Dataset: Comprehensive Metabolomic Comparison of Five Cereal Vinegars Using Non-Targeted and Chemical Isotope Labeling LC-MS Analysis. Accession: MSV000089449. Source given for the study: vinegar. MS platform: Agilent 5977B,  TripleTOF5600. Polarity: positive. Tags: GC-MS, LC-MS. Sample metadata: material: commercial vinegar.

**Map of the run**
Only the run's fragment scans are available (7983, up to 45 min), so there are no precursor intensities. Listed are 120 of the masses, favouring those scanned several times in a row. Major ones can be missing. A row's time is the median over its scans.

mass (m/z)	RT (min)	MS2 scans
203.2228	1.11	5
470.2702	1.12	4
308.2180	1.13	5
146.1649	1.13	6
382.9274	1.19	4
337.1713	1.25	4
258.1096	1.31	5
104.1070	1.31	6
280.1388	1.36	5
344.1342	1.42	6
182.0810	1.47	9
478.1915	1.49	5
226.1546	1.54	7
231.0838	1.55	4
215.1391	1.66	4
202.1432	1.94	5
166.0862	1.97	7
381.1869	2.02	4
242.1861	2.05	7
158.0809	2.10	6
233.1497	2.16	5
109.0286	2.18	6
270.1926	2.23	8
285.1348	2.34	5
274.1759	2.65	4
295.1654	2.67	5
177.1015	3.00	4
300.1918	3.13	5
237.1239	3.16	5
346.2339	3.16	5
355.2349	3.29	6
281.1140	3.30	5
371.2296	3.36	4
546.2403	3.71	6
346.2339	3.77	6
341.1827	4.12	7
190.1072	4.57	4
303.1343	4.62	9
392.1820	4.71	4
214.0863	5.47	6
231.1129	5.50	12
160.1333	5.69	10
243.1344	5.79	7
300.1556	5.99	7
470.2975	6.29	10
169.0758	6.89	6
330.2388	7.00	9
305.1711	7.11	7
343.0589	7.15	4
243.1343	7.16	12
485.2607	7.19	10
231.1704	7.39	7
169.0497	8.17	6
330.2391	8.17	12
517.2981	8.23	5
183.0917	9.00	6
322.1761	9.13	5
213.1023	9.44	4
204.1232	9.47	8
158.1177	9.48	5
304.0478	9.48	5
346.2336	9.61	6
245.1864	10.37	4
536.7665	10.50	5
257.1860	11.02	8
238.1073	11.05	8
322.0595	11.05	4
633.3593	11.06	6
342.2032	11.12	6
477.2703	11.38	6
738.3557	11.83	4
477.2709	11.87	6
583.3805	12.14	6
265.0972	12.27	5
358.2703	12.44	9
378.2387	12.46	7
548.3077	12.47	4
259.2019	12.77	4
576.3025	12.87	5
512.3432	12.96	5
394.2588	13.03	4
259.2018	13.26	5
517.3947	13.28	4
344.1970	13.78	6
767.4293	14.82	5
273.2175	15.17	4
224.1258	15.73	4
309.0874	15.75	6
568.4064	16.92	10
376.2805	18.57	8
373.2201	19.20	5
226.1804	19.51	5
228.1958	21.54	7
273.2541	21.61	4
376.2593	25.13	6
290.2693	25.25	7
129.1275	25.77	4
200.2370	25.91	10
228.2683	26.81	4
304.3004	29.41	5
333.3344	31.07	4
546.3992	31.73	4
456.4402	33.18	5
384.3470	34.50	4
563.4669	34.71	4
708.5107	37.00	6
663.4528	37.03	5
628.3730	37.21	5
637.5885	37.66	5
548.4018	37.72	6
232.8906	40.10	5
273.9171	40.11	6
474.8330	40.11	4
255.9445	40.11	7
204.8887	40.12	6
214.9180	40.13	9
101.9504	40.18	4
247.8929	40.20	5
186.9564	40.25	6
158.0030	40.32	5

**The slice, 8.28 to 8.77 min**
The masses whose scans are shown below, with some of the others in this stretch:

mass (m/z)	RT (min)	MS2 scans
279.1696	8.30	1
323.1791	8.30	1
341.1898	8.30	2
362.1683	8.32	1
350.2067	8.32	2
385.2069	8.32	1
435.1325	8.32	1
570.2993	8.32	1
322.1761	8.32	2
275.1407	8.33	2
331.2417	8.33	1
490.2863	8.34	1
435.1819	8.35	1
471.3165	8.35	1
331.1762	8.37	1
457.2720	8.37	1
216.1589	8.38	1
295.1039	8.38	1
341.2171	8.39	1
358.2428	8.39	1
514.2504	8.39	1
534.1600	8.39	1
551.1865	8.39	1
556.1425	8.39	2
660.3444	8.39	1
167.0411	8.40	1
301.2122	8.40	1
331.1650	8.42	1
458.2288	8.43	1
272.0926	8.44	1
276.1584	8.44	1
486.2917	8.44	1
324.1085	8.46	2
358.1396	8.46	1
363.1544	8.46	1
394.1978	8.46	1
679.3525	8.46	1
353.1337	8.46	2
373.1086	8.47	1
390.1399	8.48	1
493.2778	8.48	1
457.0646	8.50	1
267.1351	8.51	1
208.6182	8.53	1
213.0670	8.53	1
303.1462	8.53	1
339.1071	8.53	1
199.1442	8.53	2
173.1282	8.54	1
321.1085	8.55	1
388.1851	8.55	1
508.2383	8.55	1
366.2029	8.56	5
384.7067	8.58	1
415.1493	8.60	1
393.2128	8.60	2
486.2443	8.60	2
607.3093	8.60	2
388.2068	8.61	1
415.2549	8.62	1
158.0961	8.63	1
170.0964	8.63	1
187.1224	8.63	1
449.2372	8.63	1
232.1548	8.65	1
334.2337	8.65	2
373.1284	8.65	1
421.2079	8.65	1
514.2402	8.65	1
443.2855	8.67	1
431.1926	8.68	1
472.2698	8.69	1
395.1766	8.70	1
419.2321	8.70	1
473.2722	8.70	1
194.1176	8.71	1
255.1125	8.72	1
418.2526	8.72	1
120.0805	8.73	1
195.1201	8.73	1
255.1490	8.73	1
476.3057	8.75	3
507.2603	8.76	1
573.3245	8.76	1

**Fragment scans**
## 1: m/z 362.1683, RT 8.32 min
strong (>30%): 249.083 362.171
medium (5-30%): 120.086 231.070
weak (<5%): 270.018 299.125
Ion formula C16H25N3NaO5+; adduct and structure open. Another ion of the same compound would help confirm this.

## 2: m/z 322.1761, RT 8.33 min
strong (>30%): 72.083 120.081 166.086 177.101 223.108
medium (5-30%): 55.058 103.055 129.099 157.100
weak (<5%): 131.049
[M+H]+ of C16H23N3O4; probably Val-Gly-Phe, CC(C)C(N)C(=O)NCC(=O)NC(Cc1ccccc1)C(=O)O or a near isomer.
Peak assignments:
- 223.108 = C11H15N2O3+ (loss of C5H9NO)
- 166.086 = C9H12NO2+
- 131.049 = C9H7O+
- 120.081 = C8H10N+
- 103.055 = C8H7+

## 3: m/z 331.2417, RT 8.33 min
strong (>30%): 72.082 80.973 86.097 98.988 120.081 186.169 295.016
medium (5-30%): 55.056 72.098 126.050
Ion formula C16H32N3O4+; adduct and structure open. What was isolated is the M+1 isotope of that ion.

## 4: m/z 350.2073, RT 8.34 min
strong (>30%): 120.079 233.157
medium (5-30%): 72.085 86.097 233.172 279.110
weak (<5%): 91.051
Tentative composition C18H28N3O4+.
Peak assignments:
- 91.051 = C2H7N2O2+
- 86.097 = C5H12N+
Possible structures for C18H27N3O4 [M+H]+ (probability):
- Phe-Leu-Ala, CC(C)CC(NC(=O)C(N)Cc1ccccc1)C(=O)NC(C)C(=O)O: 0.07
- Phe-Ala-Ile, CCC(C)C(NC(=O)C(C)NC(=O)C(N)Cc1ccccc1)C(=O)O: 0.07
- Phe-Ala-Leu, CC(C)CC(NC(=O)C(C)NC(=O)C(N)Cc1ccccc1)C(=O)O: 0.07
- Phe-Ile-Ala, CCC(C)C(NC(=O)C(N)Cc1ccccc1)C(=O)NC(C)C(=O)O: 0.06
- CC(C)C(NC(=O)C(N)Cc1ccccc1)C(=O)NC(C)(C)C(=O)O (in silico): 0.04
- none of these: 0.69

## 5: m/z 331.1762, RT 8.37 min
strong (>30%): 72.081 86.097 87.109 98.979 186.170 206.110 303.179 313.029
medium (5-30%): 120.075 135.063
Fragments with one fitting formula: 86.097 C5H12N+, 72.081 C4H10N+. Often a marker: 86.097 (leucine or isoleucine immonium); isomers are possible.

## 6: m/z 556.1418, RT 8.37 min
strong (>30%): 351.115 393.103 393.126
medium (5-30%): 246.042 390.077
Ranked ion formulas (unconfirmed): C22H26N3O14+ 0.10.

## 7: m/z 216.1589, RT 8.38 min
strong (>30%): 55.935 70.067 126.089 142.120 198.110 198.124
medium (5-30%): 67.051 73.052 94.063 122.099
Ion C11H22NO3+, likely [M+H]+ of C11H21NO3; structure open. Much of the strong signal is not assigned to this ion.

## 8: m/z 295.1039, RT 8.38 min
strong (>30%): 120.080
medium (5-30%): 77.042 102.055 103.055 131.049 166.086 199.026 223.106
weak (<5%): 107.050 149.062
Fragments with one fitting formula: 103.055 C8H7+, 102.055 C4H8NO2+. Ranked ion formulas (unconfirmed): C12H15N4O5+ 0.42.

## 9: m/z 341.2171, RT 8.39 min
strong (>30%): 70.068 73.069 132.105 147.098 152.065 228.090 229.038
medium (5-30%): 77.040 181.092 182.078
Fragments with one fitting formula: 77.040 C6H5+.

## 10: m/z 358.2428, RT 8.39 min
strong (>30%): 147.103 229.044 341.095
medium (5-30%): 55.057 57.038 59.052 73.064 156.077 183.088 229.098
Fragments with one fitting formula: 147.103 C7H15O3+.

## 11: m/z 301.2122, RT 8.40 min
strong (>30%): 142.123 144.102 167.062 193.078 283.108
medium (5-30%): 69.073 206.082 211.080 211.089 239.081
Tentative composition C15H29N2O4+. Much of the strong signal is not assigned to this ion.

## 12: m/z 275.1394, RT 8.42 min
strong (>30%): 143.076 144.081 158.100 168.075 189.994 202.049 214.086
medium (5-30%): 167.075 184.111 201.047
Ion C15H19N2O3+, likely [M+H]+ of C15H18N2O3; structure open. Much of the strong signal is not assigned to this ion.

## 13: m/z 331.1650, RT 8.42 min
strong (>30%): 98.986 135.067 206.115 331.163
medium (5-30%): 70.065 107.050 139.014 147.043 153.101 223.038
Tentative composition C18H23N2O4+.

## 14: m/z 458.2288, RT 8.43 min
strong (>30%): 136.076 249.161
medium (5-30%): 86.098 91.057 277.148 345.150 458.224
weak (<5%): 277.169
Ion C24H32N3O6+, likely [M+H]+ of C24H31N3O6; structure open.
Peak assignments:
- 458.224 = precursor
- 345.150 = C23H21O3+
- 277.148 = C19H19NO+•
- 249.161 = C14H21N2O2+
- 136.076 = C8H10NO+
Possible structures for C24H31N3O6 [M+H]+ (probability):
- Tyr-Leu-Tyr, CC(C)CC(NC(=O)C(N)Cc1ccc(O)cc1)C(=O)NC(Cc1ccc(O)cc1)C(=O)O: 0.45
- none of these: 0.55

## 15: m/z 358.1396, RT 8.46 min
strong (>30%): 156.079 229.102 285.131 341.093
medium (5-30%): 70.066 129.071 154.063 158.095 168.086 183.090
Fragments with one fitting formula: 129.071 C10H9+, 70.066 C4H8N+.

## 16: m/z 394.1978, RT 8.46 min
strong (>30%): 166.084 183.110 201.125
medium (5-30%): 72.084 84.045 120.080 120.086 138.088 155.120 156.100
Tentative composition C19H28N3O6+. This spectrum alone may not be enough to confirm it.
Peak assignments:
- 201.125 = C9H17N2O3+
- 138.088 = C3H12N3O3+
- 120.080 = C8H10N+
- 84.045 = C4H6NO+

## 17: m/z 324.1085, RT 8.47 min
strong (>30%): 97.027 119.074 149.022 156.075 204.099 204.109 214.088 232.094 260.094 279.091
Mass differences fit CH2O2 + H2O to 260.094.

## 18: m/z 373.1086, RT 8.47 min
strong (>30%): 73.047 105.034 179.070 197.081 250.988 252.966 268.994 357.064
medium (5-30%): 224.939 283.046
Likely siloxane background ion.

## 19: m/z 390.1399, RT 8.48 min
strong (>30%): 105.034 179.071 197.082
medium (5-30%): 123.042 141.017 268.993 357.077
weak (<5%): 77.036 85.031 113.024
Ranked ion formulas (unconfirmed): C13H26N3NaO7P+ 0.10. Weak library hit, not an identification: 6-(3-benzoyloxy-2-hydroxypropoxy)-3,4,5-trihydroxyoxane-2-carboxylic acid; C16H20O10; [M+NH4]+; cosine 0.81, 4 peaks.

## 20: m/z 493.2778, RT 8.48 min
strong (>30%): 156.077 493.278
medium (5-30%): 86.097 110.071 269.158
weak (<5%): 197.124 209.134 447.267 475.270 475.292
Tentative composition C23H37N6O6+.
Peak assignments:
- 493.278 = precursor
- 475.270 = C23H35N6O5+ (loss of H2O)
- 269.158 = C7H21N6O5+
- 197.124 = C5H17N4O4+
- 156.077 = C6H10N3O2+
- 110.071 = C5H8N3+
- 86.097 = C5H12N+

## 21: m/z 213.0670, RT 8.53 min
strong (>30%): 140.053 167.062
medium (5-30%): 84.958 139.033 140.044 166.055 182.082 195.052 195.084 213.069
Tentative composition C12H9N2O2+. This spectrum alone may not be enough to confirm it.

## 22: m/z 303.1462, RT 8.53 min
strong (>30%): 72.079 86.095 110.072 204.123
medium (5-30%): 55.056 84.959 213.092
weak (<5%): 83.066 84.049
Tentative composition C15H19N4O3+. This scan alone may not settle the call.

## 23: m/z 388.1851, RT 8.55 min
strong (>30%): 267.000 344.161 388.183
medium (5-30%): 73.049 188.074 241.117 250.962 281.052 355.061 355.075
Ion formula C18H27N3NaO5+; adduct and structure open. Another ion of the same compound would help confirm this.

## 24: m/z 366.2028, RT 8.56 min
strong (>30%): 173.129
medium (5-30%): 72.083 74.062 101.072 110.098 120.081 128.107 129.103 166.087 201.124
[M+H]+ of C18H27N3O5; a weak lead is Thr-Val-Phe, CC(C)C(NC(=O)C(N)C(C)O)C(=O)NC(Cc1ccccc1)C(=O)O or something close to it.
Peak assignments:
- 201.124 = C9H17N2O3+
- 173.129 = C8H17N2O2+
- 166.087 = C9H12NO2+
- 129.103 = C6H13N2O+
- 128.107 = C7H14NO+
- 120.081 = C8H10N+
- 101.072 = C4H9N2O+

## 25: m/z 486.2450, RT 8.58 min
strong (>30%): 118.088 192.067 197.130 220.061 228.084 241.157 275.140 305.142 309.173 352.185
Fragments with one fitting formula: 118.088 C5H12NO2+.

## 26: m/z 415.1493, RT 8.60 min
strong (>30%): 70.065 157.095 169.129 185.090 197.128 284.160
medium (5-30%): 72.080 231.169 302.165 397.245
Fragments with one fitting formula: 72.080 C4H10N+, 70.065 C4H8N+. Often a marker: 70.065 (proline immonium); isomers are possible.

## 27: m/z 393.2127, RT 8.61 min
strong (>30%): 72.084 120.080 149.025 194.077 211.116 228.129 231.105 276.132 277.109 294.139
[M+H]+ of C19H28N4O5; a weak lead is Val-Gln-Phe, CC(C)C(N)C(=O)NC(CCC(N)=O)C(=O)NC(Cc1ccccc1)C(=O)O or something close to it. This scan alone may not settle the call.
Peak assignments:
- 231.105 = C17H13N+•
- 194.077 = C5H12N3O5+
- 120.080 = C8H10N+

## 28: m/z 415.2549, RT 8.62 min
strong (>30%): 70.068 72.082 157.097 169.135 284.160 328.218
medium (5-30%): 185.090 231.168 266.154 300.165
Ion formula C19H35N4O6+; adduct and structure open. This scan alone may not settle the call.

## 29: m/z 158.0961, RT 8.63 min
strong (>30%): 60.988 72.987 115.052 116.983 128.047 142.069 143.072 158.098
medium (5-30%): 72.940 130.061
Ion formula C11H12N+; adduct and structure open. Much of the strong signal is not assigned to this ion.

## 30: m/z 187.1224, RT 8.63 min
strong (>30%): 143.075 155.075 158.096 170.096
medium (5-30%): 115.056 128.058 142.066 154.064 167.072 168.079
Ion formula C12H15N2+; adduct and structure open. This scan alone may not settle the call. Much of the strong signal is not assigned to this ion.

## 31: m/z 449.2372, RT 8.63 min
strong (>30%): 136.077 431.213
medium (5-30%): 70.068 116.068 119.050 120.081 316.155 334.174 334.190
Ion C22H33N4O6+, likely [M+H]+ of C22H32N4O6; structure open.
Peak assignments:
- 316.155 = C18H22NO4+
- 136.077 = C8H10NO+
- 120.081 = C8H10N+
- 119.050 = C8H7O+

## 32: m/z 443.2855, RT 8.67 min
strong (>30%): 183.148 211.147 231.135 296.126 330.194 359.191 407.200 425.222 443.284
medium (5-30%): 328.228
Unassigned.

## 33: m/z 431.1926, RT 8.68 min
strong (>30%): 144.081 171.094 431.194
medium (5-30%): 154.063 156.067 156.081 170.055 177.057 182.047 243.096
Tentative composition C21H27N4O6+.
Peak assignments:
- 431.194 = precursor
- 182.047 = C11H6N2O+•
- 177.057 = C13H7N+•
- 170.055 = C6H8N3O3+
- 156.081 = C11H10N+
- 156.067 = C7H10NO3+
- 154.063 = C8H10O3+•
- 144.081 = C10H10N+

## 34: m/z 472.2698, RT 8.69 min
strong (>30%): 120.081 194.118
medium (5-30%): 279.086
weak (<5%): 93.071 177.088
Tentative composition C27H38NO6+.
Peak assignments:
- 279.086 = C14H15O6+
- 194.118 = C11H16NO2+
- 120.081 = C8H10N+

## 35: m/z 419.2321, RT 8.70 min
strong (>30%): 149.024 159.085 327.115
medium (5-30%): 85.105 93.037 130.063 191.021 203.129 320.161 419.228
Ion C21H31N4O5+, likely [M+H]+ of C21H30N4O5; structure open. This scan alone may not settle the call.
Peak assignments:
- 419.228 = precursor
- 320.161 = C16H22N3O4+ (loss of C5H9NO)
- 149.024 = C8H5O3+
Possible structures for C21H30N4O5 [M+H]+ (probability):
- CC(C)C(N)C(=O)NC(Cc1ccccc1)C(=O)NCC(=O)N1CCCC1C(=O)O (in silico): 0.16
- none of these: 0.84

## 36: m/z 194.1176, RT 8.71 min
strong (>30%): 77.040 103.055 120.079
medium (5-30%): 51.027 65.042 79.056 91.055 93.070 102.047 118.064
Tentative composition C11H16NO2+. This spectrum alone may not be enough to confirm it. Much of the strong signal is not assigned to this ion.

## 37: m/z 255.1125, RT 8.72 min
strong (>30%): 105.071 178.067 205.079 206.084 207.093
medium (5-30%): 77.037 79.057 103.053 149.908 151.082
Tentative composition C15H15N2O2+. This spectrum alone may not be enough to confirm it.
Peak assignments:
- 207.093 = C14H11N2+ (loss of CH4O2)
- 206.084 = C14H10N2+•
- 105.071 = C8H9+
Possible structures for C15H14N2O2 [M+H]+ (probability):
- O=C1Nc2ccccc2C12CCNC2c1ccco1 (in silico): 0.11
- none of these: 0.89

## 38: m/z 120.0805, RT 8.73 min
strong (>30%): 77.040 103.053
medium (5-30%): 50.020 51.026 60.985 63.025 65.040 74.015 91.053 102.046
Tentative composition C8H10N+. This spectrum alone may not be enough to confirm it.

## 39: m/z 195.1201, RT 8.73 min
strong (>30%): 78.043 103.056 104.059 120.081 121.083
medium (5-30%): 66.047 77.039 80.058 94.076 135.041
Ion formula C11H16NO2+; adduct and structure open. What was isolated is the M+1 isotope of that ion.

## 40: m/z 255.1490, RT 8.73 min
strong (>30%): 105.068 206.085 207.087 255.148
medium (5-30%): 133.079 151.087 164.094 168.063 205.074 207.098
Ion C16H19N2O+, likely [M+H]+ of C16H18N2O; structure open.

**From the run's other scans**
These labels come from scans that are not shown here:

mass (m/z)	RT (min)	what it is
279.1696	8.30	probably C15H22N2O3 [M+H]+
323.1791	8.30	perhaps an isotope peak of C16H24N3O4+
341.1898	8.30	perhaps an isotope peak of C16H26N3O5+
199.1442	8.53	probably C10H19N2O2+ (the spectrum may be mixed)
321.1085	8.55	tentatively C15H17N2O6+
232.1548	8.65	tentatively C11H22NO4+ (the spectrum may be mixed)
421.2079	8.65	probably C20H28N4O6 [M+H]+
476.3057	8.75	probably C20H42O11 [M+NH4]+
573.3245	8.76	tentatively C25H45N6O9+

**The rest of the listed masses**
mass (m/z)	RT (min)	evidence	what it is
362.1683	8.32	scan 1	probably C16H25N3NaO5+
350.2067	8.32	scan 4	tentatively C18H28N3O4+
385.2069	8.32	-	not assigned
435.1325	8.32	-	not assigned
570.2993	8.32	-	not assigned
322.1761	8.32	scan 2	likely Val-Gly-Phe or an isomer, C16H23N3O4 [M+H]+
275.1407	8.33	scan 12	probably C15H18N2O3 [M+H]+ (the spectrum may be mixed)
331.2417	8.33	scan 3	perhaps an isotope peak of C16H32N3O4+
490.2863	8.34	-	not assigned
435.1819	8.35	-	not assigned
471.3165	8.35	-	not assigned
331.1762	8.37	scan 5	not assigned
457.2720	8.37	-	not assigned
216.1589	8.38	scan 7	probably C11H21NO3 [M+H]+ (the spectrum may be mixed)
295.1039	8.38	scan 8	not assigned
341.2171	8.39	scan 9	not assigned
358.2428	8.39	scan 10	not assigned
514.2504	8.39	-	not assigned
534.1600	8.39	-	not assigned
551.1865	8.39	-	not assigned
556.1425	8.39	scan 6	not assigned
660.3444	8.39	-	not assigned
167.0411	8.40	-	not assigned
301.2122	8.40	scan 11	tentatively C15H29N2O4+ (the spectrum may be mixed)
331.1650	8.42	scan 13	tentatively C18H23N2O4+
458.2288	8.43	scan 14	probably C24H31N3O6 [M+H]+
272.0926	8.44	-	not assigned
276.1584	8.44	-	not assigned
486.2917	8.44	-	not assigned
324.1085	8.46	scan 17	not assigned
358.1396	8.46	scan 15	not assigned
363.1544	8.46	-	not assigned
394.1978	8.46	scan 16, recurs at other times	tentatively C19H28N3O6+ (perhaps background, or a peak's tail)
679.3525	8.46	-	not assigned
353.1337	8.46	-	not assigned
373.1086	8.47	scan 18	probably a siloxane background ion
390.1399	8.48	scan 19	not assigned
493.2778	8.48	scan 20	tentatively C23H37N6O6+
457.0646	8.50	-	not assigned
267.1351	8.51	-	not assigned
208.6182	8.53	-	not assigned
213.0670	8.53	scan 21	tentatively C12H9N2O2+
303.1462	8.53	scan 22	tentatively C15H19N4O3+
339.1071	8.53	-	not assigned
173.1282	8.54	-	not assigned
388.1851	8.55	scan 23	probably C18H27N3NaO5+
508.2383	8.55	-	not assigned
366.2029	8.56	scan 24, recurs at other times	tentatively Thr-Val-Phe or an isomer, C18H27N3O5 [M+H]+ (perhaps background, or a peak's tail)
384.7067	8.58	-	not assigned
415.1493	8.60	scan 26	not assigned
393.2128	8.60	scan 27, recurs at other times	tentatively Val-Gln-Phe or an isomer, C19H28N4O5 [M+H]+ (perhaps background, or a peak's tail)
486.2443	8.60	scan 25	not assigned
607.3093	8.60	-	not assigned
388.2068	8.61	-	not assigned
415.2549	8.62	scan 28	probably C19H35N4O6+
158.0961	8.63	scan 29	probably C11H12N+ (the spectrum may be mixed)
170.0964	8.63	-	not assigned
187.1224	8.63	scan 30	probably C12H15N2+ (the spectrum may be mixed)
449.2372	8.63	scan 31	probably C22H32N4O6 [M+H]+
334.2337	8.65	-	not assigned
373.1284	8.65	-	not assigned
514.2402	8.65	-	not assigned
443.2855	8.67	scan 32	not assigned
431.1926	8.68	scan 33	tentatively C21H27N4O6+
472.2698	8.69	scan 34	tentatively C27H38NO6+
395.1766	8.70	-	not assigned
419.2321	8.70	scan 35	probably C21H30N4O5 [M+H]+
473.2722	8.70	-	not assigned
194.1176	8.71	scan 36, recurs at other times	tentatively C11H16NO2+ (the spectrum may be mixed) (perhaps background, or a peak's tail)
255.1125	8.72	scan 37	tentatively C15H15N2O2+
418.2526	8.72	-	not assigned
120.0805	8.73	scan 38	tentatively C8H10N+
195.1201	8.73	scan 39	perhaps an isotope peak of C11H16NO2+
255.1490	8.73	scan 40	probably C16H18N2O [M+H]+
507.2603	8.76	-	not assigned